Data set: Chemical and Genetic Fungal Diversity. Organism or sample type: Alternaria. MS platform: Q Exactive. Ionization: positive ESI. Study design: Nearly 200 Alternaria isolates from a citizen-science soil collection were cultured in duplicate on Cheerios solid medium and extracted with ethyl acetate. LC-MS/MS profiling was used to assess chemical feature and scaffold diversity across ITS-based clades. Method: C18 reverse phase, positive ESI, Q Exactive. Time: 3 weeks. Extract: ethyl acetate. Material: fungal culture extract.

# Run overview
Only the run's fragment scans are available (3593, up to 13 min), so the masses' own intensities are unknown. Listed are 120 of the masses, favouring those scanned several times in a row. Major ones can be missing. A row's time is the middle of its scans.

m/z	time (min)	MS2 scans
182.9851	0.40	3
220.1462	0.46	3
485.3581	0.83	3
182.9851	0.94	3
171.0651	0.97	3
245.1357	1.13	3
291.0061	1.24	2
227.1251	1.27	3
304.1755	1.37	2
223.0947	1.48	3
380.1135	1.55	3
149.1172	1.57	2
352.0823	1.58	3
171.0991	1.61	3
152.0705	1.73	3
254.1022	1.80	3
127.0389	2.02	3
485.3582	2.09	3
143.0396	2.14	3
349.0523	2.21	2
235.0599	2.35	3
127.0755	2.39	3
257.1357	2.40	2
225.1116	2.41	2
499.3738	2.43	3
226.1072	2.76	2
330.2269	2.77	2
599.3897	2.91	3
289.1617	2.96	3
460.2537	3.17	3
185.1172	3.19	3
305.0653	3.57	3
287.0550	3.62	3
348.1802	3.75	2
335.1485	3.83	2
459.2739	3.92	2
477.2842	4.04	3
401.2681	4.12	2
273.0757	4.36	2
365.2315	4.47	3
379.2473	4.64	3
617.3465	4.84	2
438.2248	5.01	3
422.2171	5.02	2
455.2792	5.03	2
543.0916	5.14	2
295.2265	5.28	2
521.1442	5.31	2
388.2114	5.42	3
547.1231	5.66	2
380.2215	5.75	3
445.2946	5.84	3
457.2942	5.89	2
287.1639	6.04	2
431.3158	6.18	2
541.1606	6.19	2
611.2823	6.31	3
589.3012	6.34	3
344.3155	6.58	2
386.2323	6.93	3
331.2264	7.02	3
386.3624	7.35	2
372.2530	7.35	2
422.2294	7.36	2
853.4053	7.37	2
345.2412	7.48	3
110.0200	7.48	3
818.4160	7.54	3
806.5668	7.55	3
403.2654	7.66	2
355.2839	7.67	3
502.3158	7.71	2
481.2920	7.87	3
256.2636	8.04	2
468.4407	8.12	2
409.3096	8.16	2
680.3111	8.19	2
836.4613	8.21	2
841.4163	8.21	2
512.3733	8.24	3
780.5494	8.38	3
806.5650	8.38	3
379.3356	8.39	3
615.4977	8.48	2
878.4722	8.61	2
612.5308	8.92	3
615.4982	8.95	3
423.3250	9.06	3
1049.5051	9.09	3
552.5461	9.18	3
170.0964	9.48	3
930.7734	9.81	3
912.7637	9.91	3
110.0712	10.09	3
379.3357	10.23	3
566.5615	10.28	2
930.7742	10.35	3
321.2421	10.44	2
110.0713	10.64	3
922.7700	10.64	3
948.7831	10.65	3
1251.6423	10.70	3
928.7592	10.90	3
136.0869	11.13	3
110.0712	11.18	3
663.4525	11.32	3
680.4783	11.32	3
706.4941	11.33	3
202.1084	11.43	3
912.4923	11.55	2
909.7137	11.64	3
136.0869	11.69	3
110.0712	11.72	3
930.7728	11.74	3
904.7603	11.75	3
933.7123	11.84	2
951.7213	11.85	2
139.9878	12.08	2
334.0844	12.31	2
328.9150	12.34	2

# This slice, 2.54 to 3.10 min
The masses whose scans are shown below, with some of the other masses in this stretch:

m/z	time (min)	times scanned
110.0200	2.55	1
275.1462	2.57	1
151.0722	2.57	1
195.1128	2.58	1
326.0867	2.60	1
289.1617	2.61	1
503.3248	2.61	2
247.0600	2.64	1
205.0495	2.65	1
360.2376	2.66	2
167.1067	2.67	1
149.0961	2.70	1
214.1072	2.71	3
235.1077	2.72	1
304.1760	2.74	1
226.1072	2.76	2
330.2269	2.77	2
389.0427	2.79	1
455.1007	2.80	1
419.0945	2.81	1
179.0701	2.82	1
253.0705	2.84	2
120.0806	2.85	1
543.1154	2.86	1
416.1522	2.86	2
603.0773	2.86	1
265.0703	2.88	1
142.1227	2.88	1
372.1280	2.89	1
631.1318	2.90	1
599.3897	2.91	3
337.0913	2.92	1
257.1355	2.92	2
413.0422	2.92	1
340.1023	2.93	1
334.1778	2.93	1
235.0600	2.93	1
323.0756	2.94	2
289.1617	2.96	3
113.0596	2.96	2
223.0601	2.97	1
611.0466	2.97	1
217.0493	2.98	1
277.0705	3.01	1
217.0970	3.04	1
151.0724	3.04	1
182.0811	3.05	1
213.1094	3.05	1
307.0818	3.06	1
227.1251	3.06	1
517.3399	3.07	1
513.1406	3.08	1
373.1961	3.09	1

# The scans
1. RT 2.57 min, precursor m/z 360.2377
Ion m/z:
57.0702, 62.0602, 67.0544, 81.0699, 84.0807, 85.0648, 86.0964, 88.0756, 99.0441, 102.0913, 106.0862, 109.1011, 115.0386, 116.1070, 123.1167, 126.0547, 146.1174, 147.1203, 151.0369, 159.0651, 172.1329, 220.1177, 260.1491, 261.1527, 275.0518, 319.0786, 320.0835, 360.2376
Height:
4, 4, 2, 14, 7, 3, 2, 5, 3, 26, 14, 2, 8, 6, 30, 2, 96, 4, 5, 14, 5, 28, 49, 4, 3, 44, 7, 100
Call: Likely formula C18H33NO6 ([M+H]+, ion C18H34NO6+). Estimated probability 0.96. Class: Fatty Acyls.
Fragment ions: 81.0699 = C6H9+ | 84.0807 = C5H10N+ | 88.0756 = C4H10NO+ | 102.0913 = C5H12NO+ | 106.0862 = C4H12NO2+ | 115.0386 = C5H7O3+ | 116.1070 = C6H14NO+ | 123.1167 = C9H15+ | 146.1174 = C7H16NO2+ | 159.0651 = C7H11O4+ | 172.1329 = C9H18NO2+ | 220.1177 = C9H18NO5+ | 260.1491 = C12H22NO5+ | 360.2376 = precursor
Candidates for C18H33NO6 [M+H]+, with the chance of each: COC(=O)CCC(=O)OCCOCCN1C(C)(C)CC(O)CC1(C)C (in silico): 0.13 | COC(=O)CCC(=O)OC1CC(C)(C)N(OCC(C)(C)O)C(C)(C)C1: 0.07 | not listed: 0.80

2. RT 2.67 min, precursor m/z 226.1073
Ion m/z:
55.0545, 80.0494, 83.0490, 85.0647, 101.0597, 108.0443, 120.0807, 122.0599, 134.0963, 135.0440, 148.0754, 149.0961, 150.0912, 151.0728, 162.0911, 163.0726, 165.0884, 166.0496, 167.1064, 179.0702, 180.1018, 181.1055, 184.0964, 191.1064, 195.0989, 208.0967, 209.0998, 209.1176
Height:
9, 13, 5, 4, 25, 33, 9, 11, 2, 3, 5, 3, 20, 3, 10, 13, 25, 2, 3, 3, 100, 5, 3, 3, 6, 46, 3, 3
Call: Likely formula C11H15NO4 ([M+H]+, ion C11H16NO4+). Estimated probability 1.00.
Fragment ions: 55.0545 = C4H7+ | 80.0494 = C5H6N+ | 83.0490 = C5H7O+ | 101.0597 = C5H9O2+ | 108.0443 = C6H6NO+ | 120.0807 = C8H10N+ | 122.0599 = C7H8NO+ | 148.0754 = C9H10NO+ (C2H6O3 lost) | 150.0912 = C9H12NO+ (C2H4O3 lost) | 162.0911 = C10H12NO+ (CH2O2 + H2O lost) | 180.1018 = C10H14NO2+ (CH2O2 lost) | 208.0967 = C11H14NO3+ (H2O lost)
Candidates for C11H15NO4 [M+H]+, with the chance of each: 5-[2-formyl-5-(hydroxymethyl)pyrrol-1-yl]pentanoic acid, O=Cc1ccc(CO)n1CCCCC(=O)O (in silico): 0.11 | not listed: 0.89

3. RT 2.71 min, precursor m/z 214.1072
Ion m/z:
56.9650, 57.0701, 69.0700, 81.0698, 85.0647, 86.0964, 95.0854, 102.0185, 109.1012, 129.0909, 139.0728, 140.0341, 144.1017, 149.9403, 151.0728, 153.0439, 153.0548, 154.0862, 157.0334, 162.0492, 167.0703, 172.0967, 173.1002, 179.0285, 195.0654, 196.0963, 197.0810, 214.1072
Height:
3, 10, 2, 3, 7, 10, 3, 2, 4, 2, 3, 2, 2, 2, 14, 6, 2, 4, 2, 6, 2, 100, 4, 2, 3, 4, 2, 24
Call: Composition C10H16NO4+; not identified further. Estimated probability 1.00.
Fragment ions: 57.0701 = C4H9+ | 85.0647 = C5H9O+ | 86.0964 = C5H12N+ | 172.0967 = C8H14NO3+ (C2H2O lost) | 214.1072 = precursor

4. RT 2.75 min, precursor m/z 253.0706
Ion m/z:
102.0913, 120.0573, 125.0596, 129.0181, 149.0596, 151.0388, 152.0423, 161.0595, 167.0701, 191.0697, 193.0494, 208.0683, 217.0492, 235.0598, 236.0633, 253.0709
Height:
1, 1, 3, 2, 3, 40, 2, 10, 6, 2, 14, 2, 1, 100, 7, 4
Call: Likely formula C12H12O6 ([M+H]+, ion C12H13O6+). Estimated probability 0.99.
Fragment ions: 151.0388 = C8H7O3+ | 161.0595 = C10H9O2+ (C2H4O4 lost) | 167.0701 = C9H11O3+ (C3H2O3 lost) | 193.0494 = C10H9O4+ (C2H4O2 lost) | 235.0598 = C12H11O5+ (H2O lost) | 253.0709 = precursor
Candidates for C12H12O6 [M+H]+, with the chance of each: Cc1cc(O)cc2c1C(=O)CC(O)(CC(=O)O)O2 (in silico): 0.10 | 5-(2,4-dihydroxy-6-methylphenyl)-3,5-dioxopentanoic acid, Cc1cc(O)cc(O)c1C(=O)CC(=O)CC(=O)O: 0.06 | CC1(O)CC(=O)c2c(CC(=O)O)cc(O)cc2O1 (in silico): 0.06 | not listed: 0.78

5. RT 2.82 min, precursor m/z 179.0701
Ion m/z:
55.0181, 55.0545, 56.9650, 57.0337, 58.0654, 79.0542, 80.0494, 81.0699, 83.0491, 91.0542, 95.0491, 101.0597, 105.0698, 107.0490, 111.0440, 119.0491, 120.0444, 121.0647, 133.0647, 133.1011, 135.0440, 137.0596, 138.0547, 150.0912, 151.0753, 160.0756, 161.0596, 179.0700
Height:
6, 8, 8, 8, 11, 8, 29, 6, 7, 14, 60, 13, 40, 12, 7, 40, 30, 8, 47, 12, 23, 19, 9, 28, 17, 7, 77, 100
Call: Likely formula C10H10O3 ([M+H]+, ion C10H11O3+). Estimated probability 0.86.
Fragment ions: 55.0181 = C3H3O+ | 55.0545 = C4H7+ | 57.0337 = C3H5O+ | 79.0542 = C6H7+ | 81.0699 = C6H9+ (C4H2O3 lost) | 83.0491 = C5H7O+ (C5H4O2 lost) | 91.0542 = C7H7+ (C3H4O3 lost) | 95.0491 = C6H7O+ (C4H4O2 lost) | 105.0698 = C8H9+ (C2H2O3 lost) | 107.0490 = C7H7O+ (C3H4O2 lost) | 111.0440 = C6H7O2+ (C4H4O lost) | 119.0491 = C8H7O+ (C2H4O2 lost) | 121.0647 = C8H9O+ (C2H2O2 lost) | 133.0647 = C9H9O+ (CH2O2 lost) | 135.0440 = C8H7O2+ (C2H4O lost) | 137.0596 = C8H9O2+ (C2H2O lost) | 151.0753 = C9H11O2+ (CO lost) | 161.0596 = C10H9O2+ (H2O lost) | 179.0700 = precursor

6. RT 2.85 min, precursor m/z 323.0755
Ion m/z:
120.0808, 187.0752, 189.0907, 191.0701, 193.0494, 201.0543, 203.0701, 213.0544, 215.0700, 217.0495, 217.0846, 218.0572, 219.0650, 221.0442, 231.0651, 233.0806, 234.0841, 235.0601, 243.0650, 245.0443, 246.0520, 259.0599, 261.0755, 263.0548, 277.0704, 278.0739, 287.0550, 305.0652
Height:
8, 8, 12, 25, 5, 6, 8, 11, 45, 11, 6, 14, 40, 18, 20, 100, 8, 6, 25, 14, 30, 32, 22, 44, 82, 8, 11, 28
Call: Composition C15H15O8+; not identified further. Estimated probability 1.00.
Fragment ions: 187.0752 = C12H11O2+ | 189.0907 = C12H13O2+ | 191.0701 = C11H11O3+ | 193.0494 = C10H9O4+ | 201.0543 = C12H9O3+ | 203.0701 = C12H11O3+ | 213.0544 = C13H9O3+ | 215.0700 = C13H11O3+ | 217.0495 = C12H9O4+ | 218.0572 = C12H10O4+• | 219.0650 = C12H11O4+ | 221.0442 = C11H9O5+ | 231.0651 = C13H11O4+ (C2H4O4 lost) | 233.0806 = C13H13O4+ (C2H2O4 lost) | 235.0601 = C12H11O5+ (C3H4O3 lost) | 243.0650 = C14H11O4+ (CH4O4 lost) | 245.0443 = C13H9O5+ (C2H6O3 lost) | 246.0520 = C13H10O5+• | 259.0599 = C14H11O5+ (CH2O2 + H2O lost) | 261.0755 = C14H13O5+ (CH2O3 lost) | 263.0548 = C13H11O6+ (C2H4O2 lost) | 277.0704 = C14H13O6+ (CH2O2 lost) | 287.0550 = C15H11O6+ (2 H2O lost) | 305.0652 = C15H13O7+ (H2O lost)

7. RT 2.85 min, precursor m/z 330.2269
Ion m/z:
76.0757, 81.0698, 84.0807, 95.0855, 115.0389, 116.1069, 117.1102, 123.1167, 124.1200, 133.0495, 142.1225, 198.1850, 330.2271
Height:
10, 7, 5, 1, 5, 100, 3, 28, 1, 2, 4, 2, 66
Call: Likely formula C17H31NO5 ([M+H]+, ion C17H32NO5+). Estimated probability 0.97. Class: Fatty Acyls.
Fragment ions: 76.0757 = C3H10NO+ | 81.0698 = C6H9+ | 84.0807 = C5H10N+ | 115.0389 = C5H7O3+ | 116.1069 = C6H14NO+ | 123.1167 = C9H15+ | 330.2271 = precursor
Candidates for C17H31NO5 [M+H]+, with the chance of each: COCCN1C(C)(C)CC(OC(=O)CCCC(=O)O)CC1(C)C (in silico): 0.09 | COCCN1C(C)(C)CC(OC(=O)CCC(=O)OC)CC1(C)C (in silico): 0.06 | not listed: 0.85

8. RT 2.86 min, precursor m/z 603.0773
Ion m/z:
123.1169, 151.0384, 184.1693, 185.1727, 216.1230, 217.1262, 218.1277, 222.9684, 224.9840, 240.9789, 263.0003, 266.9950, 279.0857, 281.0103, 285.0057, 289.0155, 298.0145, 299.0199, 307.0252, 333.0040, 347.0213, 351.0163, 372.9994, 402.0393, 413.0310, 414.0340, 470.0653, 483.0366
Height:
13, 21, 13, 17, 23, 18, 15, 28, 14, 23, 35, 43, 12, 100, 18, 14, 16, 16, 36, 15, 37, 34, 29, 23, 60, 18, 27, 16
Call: By mass alone: 151.0384 C8H7O3+, 123.1169 C9H15+. No confident formula. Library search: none.

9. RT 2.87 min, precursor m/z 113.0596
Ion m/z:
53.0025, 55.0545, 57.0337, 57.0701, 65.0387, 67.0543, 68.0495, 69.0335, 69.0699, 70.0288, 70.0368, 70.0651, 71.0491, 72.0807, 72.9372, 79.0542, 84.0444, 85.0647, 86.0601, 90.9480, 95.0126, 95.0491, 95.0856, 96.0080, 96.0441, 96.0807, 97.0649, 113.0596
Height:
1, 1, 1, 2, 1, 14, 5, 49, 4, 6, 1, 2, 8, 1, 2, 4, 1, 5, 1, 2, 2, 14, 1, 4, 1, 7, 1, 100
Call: Composition C6H9O2+; not identified further. Estimated probability 1.00.
Fragment ions: 57.0701 = C4H9+ (C2O2 lost) | 67.0543 = C5H7+ (CH2O2 lost) | 69.0335 = C4H5O+ (C2H4O lost) | 69.0699 = C5H9+ (CO2 lost) | 71.0491 = C4H7O+ (C2H2O lost) | 85.0647 = C5H9O+ (CO lost) | 95.0491 = C6H7O+ (H2O lost) | 113.0596 = precursor
Candidates for C6H10O3 [M+H-H2O]+, with the chance of each: (Hydroxyethyl)methacrylate, C=C(C)C(=O)OCCO: 0.14 | not listed: 0.86

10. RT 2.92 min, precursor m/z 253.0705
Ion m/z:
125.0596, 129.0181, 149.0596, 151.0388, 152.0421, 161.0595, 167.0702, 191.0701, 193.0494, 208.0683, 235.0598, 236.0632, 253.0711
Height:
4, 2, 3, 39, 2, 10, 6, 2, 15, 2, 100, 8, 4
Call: Likely formula C12H12O6 ([M+H]+, ion C12H13O6+). Estimated probability 0.99.
Fragment ions: 151.0388 = C8H7O3+ | 161.0595 = C10H9O2+ (C2H4O4 lost) | 167.0702 = C9H11O3+ (C3H2O3 lost) | 193.0494 = C10H9O4+ (C2H4O2 lost) | 235.0598 = C12H11O5+ (H2O lost) | 253.0711 = precursor
Candidates for C12H12O6 [M+H]+, with the chance of each: Cc1cc(O)cc2c1C(=O)CC(O)(CC(=O)O)O2 (in silico): 0.10 | 5-(2,4-dihydroxy-6-methylphenyl)-3,5-dioxopentanoic acid, Cc1cc(O)cc(O)c1C(=O)CC(=O)CC(=O)O: 0.06 | CC1(O)CC(=O)c2c(CC(=O)O)cc(O)cc2O1 (in silico): 0.06 | not listed: 0.78

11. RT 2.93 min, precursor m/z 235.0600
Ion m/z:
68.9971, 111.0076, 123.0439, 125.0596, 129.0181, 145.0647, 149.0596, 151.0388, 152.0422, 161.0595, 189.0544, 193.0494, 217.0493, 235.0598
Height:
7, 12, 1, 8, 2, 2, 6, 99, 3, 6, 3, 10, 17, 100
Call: Likely formula C12H10O5 ([M+H]+, ion C12H11O5+). Estimated probability 0.99.
Fragment ions: 68.9971 = C3HO2+ | 111.0076 = C5H3O3+ | 149.0596 = C9H9O2+ (C3H2O3 lost) | 151.0388 = C8H7O3+ (C4H4O2 lost) | 161.0595 = C10H9O2+ (C2H2O3 lost) | 193.0494 = C10H9O4+ (C2H2O lost) | 217.0493 = C12H9O4+ (H2O lost) | 235.0598 = precursor
Candidates for C12H10O5 [M+H]+, with the chance of each: 6-(2,4-dihydroxy-6-methylphenyl)-4-hydroxypyran-2-one, Cc1cc(O)cc(O)c1-c1cc(O)cc(=O)o1: 0.21 | not listed: 0.79

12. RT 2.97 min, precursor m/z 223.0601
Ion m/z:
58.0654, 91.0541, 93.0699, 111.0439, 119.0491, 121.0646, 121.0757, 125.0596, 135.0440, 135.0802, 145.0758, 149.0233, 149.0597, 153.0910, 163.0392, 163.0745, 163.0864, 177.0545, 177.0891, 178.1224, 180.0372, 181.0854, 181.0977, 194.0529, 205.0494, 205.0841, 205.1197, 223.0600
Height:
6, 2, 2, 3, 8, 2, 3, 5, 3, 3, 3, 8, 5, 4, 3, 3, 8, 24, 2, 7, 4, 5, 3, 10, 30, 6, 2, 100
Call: Composition C11H11O5+; not identified further. Estimated probability 0.98.
Fragment ions: 91.0541 = C7H7+ | 93.0699 = C7H9+ | 111.0439 = C6H7O2+ | 119.0491 = C8H7O+ | 121.0646 = C8H9O+ | 125.0596 = C7H9O2+ (C4H2O3 lost) | 135.0440 = C8H7O2+ (C3H4O3 lost) | 135.0802 = C9H11O+ (C2O4 lost) | 149.0233 = C8H5O3+ (C3H6O2 lost) | 149.0597 = C9H9O2+ (C2H2O3 lost) | 163.0392 = C9H7O3+ (C2H4O2 lost) | 177.0545 = C10H9O3+ (CH2O2 lost) | 205.0494 = C11H9O4+ (H2O lost) | 223.0600 = precursor

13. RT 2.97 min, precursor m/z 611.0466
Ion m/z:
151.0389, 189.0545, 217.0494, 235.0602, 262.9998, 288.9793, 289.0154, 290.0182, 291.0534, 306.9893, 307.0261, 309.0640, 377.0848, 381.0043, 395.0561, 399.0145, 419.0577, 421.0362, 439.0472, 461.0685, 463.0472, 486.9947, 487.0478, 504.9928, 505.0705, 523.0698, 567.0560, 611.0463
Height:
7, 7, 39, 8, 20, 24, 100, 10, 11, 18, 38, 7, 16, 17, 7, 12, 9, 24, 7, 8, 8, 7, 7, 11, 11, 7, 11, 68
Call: Mass differences fit CO2 to 567.0560. No confident formula. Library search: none.

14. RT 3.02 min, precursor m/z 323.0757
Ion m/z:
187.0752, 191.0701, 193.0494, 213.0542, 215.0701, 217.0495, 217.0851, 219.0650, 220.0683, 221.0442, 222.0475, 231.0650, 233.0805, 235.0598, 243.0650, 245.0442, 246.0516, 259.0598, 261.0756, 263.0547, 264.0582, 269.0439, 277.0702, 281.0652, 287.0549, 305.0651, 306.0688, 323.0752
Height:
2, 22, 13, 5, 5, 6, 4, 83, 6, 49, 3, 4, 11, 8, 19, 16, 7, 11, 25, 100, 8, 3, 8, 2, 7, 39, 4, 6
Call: Likely formula C15H14O8 ([M+H]+, ion C15H15O8+). Estimated probability 0.97.
Fragment ions: 191.0701 = C11H11O3+ | 193.0494 = C10H9O4+ | 213.0542 = C13H9O3+ | 215.0701 = C13H11O3+ | 217.0495 = C12H9O4+ | 219.0650 = C12H11O4+ | 221.0442 = C11H9O5+ | 233.0805 = C13H13O4+ (C2H2O4 lost) | 235.0598 = C12H11O5+ (C3H4O3 lost) | 243.0650 = C14H11O4+ (CH4O4 lost) | 245.0442 = C13H9O5+ (C2H6O3 lost) | 259.0598 = C14H11O5+ (CH2O2 + H2O lost) | 261.0756 = C14H13O5+ (CH2O3 lost) | 263.0547 = C13H11O6+ (C2H4O2 lost) | 277.0702 = C14H13O6+ (CH2O2 lost) | 287.0549 = C15H11O6+ (2 H2O lost) | 305.0651 = C15H13O7+ (H2O lost) | 323.0752 = precursor
Candidates for C15H14O8 [M+H]+, with the chance of each: COc1cc(O)c(C(=O)O)c(C2=CC(=O)OC2(C)CC(=O)O)c1: 0.16 | COc1cc(O)c2c(c1)C1(CC(=O)OC1(C)CC(=O)O)OC2=O: 0.04 | COc1cc(O)c2c(c1)C1(CC(=O)O)OC(=O)CC1(C)OC2=O: 0.04 | not listed: 0.76

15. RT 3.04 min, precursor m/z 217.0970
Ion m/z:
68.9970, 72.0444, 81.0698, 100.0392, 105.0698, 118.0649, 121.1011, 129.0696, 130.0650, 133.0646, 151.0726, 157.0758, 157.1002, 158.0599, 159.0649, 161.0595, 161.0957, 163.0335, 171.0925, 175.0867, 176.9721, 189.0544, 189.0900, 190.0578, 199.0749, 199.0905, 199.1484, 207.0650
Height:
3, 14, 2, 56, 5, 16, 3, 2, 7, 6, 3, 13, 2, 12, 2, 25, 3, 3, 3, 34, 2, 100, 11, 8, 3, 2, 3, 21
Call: Composition C12H13N2O2+; not identified further. Estimated probability 1.00. Class: Indoles and derivatives.
Fragment ions: 72.0444 = C3H6NO+ | 100.0392 = C4H6NO2+ | 105.0698 = C8H9+ | 118.0649 = C8H8N+ (C4H5NO2 lost) | 130.0650 = C9H8N+ (C3H5NO2 lost) | 133.0646 = C9H9O+ (C3H4N2O lost) | 157.0758 = C10H9N2+ (C2H4O2 lost) | 158.0599 = C10H8NO+ (C2H5NO lost) | 161.0595 = C10H9O2+ (C2H4N2 lost) | 175.0867 = C10H11N2O+ (C2H2O lost)

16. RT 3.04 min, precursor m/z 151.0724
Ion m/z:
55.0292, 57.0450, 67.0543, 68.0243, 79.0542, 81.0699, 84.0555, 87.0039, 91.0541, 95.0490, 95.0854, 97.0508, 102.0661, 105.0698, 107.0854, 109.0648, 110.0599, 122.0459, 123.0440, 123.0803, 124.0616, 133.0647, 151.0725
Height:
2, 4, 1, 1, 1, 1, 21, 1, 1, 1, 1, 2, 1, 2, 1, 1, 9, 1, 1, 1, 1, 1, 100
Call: By mass alone: 110.0599 C6H8NO+, 97.0508 C3H5N4+, 95.0490 C6H7O+, 84.0555 C3H6N3+, 68.0243 C2H2N3+, 67.0543 C5H7+, 57.0450 C2H5N2+. No confident formula. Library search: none.

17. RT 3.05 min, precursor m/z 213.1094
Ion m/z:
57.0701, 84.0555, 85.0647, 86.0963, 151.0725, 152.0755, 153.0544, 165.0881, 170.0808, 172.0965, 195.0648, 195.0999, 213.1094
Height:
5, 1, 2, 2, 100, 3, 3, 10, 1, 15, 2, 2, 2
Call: By mass alone: 172.0965 C8H14NO3+. Tentative formulas, best first: C9H18NaO4+, score 0.11. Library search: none.

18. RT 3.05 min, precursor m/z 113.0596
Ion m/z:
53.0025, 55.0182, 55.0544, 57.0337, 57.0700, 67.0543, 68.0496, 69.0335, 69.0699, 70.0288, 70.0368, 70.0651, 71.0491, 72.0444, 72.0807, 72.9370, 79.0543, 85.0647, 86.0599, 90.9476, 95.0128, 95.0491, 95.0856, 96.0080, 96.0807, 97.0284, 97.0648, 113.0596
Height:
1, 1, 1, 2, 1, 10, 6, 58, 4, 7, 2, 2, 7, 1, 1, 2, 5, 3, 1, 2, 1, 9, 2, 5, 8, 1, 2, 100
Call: Composition C6H9O2+; not identified further. Estimated probability 1.00.
Fragment ions: 67.0543 = C5H7+ (CH2O2 lost) | 69.0335 = C4H5O+ (C2H4O lost) | 69.0699 = C5H9+ (CO2 lost) | 71.0491 = C4H7O+ (C2H2O lost) | 85.0647 = C5H9O+ (CO lost) | 95.0491 = C6H7O+ (H2O lost) | 113.0596 = precursor
Candidates for C6H10O3 [M+H-H2O]+, with the chance of each: (Hydroxyethyl)methacrylate, C=C(C)C(=O)OCCO: 0.14 | not listed: 0.86

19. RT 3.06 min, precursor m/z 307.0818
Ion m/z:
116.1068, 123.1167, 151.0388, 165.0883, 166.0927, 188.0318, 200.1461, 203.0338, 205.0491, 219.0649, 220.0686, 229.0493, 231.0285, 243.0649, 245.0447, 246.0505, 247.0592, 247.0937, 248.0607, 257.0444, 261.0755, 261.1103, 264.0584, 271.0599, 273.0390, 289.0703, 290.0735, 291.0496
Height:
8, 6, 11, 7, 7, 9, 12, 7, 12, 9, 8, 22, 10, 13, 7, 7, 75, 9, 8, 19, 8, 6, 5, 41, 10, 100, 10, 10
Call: Best ion formula, uncertain: C15H15O7+. Estimated probability 0.87.
Fragment ions: 151.0388 = C8H7O3+ | 203.0338 = C11H7O4+ | 205.0491 = C11H9O4+ | 219.0649 = C12H11O4+ (C3H4O3 lost) | 229.0493 = C13H9O4+ (C2H6O3 lost) | 231.0285 = C12H7O5+ (C3H8O2 lost) | 243.0649 = C14H11O4+ (CH2O2 + H2O lost) | 245.0447 = C13H9O5+ (C2H6O2 lost) | 247.0592 = C13H11O5+ (C2H4O2 lost) | 257.0444 = C14H9O5+ | 261.0755 = C14H13O5+ (CH2O2 lost) | 271.0599 = C15H11O5+ (2 H2O lost) | 273.0390 = C14H9O6+ | 289.0703 = C15H13O6+ (H2O lost) | 291.0496 = C14H11O7+ (CH4 lost)
Candidates for C15H14O7 [M+H]+, with the chance of each: Fusarubin, COC1=CC(=O)c2c(O)c3c(c(O)c2C1=O)CC(C)(O)OC3: 0.15 | COc1cc(O)c2c(c1O)C(=O)C(C(CO)C(C)=O)=CC2=O: 0.03 | not listed: 0.82

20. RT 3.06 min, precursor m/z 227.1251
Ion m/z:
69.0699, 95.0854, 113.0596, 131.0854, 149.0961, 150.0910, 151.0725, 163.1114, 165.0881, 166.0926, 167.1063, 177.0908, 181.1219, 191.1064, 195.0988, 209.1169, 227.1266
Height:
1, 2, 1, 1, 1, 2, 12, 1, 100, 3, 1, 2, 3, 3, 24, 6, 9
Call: Best ion formula, uncertain: C10H20NaO4+. This ion alone may not settle the call. Estimated probability 0.84.
Fragment ions: 151.0725 = C7H12NaO2+ (C3H8O2 lost) | 165.0881 = C8H14NaO2+ (C2H6O2 lost) | 195.0988 = C9H16NaO3+ (CH4O lost) | 227.1266 = precursor

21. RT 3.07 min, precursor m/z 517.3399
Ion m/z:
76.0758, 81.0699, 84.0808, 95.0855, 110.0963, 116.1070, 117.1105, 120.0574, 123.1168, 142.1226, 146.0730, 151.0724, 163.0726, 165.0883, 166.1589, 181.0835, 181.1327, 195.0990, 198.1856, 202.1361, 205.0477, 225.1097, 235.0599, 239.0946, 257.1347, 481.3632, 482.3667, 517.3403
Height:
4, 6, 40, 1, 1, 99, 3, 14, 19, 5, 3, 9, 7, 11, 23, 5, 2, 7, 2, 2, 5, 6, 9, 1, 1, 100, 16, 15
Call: Best ion formula, uncertain: C27H50ClN2O5+. Estimated probability 0.51.
Fragment ions: 76.0758 = C3H10NO+ | 81.0699 = C6H9+ | 84.0808 = C5H10N+ | 116.1070 = C6H14NO+ | 120.0574 = C5H11ClN+ | 123.1168 = C9H15+ | 142.1226 = C8H16NO+ | 166.1589 = C11H20N+ | 481.3632 = C27H49N2O5+ (HCl lost) | 517.3403 = precursor

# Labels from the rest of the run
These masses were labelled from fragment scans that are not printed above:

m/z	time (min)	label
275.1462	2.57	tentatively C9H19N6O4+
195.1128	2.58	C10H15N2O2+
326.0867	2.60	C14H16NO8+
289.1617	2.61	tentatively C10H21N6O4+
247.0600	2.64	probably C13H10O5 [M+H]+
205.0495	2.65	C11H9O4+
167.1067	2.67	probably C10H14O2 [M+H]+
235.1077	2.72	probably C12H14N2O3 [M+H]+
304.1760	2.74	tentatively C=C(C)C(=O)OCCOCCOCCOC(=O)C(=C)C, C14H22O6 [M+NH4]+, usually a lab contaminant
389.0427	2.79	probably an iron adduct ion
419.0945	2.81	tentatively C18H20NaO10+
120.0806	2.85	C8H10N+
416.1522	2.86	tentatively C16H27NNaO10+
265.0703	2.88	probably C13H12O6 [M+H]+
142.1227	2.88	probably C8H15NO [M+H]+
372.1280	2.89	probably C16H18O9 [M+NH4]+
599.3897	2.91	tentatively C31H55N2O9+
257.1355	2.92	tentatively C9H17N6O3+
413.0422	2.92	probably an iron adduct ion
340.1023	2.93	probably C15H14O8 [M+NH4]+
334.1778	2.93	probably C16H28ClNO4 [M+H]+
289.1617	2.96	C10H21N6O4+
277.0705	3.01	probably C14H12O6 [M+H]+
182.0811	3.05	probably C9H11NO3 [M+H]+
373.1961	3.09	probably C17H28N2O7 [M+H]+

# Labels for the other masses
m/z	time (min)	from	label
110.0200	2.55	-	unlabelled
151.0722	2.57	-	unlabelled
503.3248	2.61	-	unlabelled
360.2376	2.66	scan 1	probably C18H33NO6 [M+H]+
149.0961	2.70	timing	probably [M+H-H2O]+ of the molecule that gives 167.1067 (C10H14O2)
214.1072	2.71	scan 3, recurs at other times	C10H16NO4+ (perhaps background, or a peak's tail)
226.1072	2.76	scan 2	probably C11H15NO4 [M+H]+
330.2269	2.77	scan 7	probably C17H31NO5 [M+H]+
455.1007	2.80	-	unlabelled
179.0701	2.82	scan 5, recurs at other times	probably C10H10O3 [M+H]+ (perhaps background, or a peak's tail)
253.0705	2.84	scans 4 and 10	probably C12H12O6 [M+H]+
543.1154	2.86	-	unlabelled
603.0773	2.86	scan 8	unlabelled
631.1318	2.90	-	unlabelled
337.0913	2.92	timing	probably [M+H-H2O]+ of the molecule that gives 372.1280 (C16H18O9)
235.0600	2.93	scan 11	probably C12H10O5 [M+H]+
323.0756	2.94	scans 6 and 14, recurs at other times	probably C15H14O8 [M+H]+ (perhaps background, or a peak's tail)
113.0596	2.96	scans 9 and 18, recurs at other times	C6H9O2+ (perhaps background, or a peak's tail)
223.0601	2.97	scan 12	C11H11O5+
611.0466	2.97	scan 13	unlabelled
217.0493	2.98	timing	probably [M+H-H2O]+ of the molecule that gives 235.0600 (C12H10O5)
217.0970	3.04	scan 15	C12H13N2O2+
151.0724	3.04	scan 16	unlabelled
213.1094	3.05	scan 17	unlabelled
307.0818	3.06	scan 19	tentatively C15H15O7+
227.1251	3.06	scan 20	tentatively C10H20NaO4+
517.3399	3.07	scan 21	tentatively C27H50ClN2O5+
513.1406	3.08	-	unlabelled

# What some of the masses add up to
- At 2.67 min, 2 masses probably come from one molecule, C10H14O2: 167.1067 [M+H]+ and 149.0961 [M+H-H2O]+.
- At 2.89 min, 2 masses probably come from one molecule, C16H18O9: 372.1280 [M+NH4]+ and 337.0913 [M+H-H2O]+.
- At 2.93 min, 2 masses probably come from one molecule, C12H10O5: 235.0600 [M+H]+ and 217.0493 [M+H-H2O]+.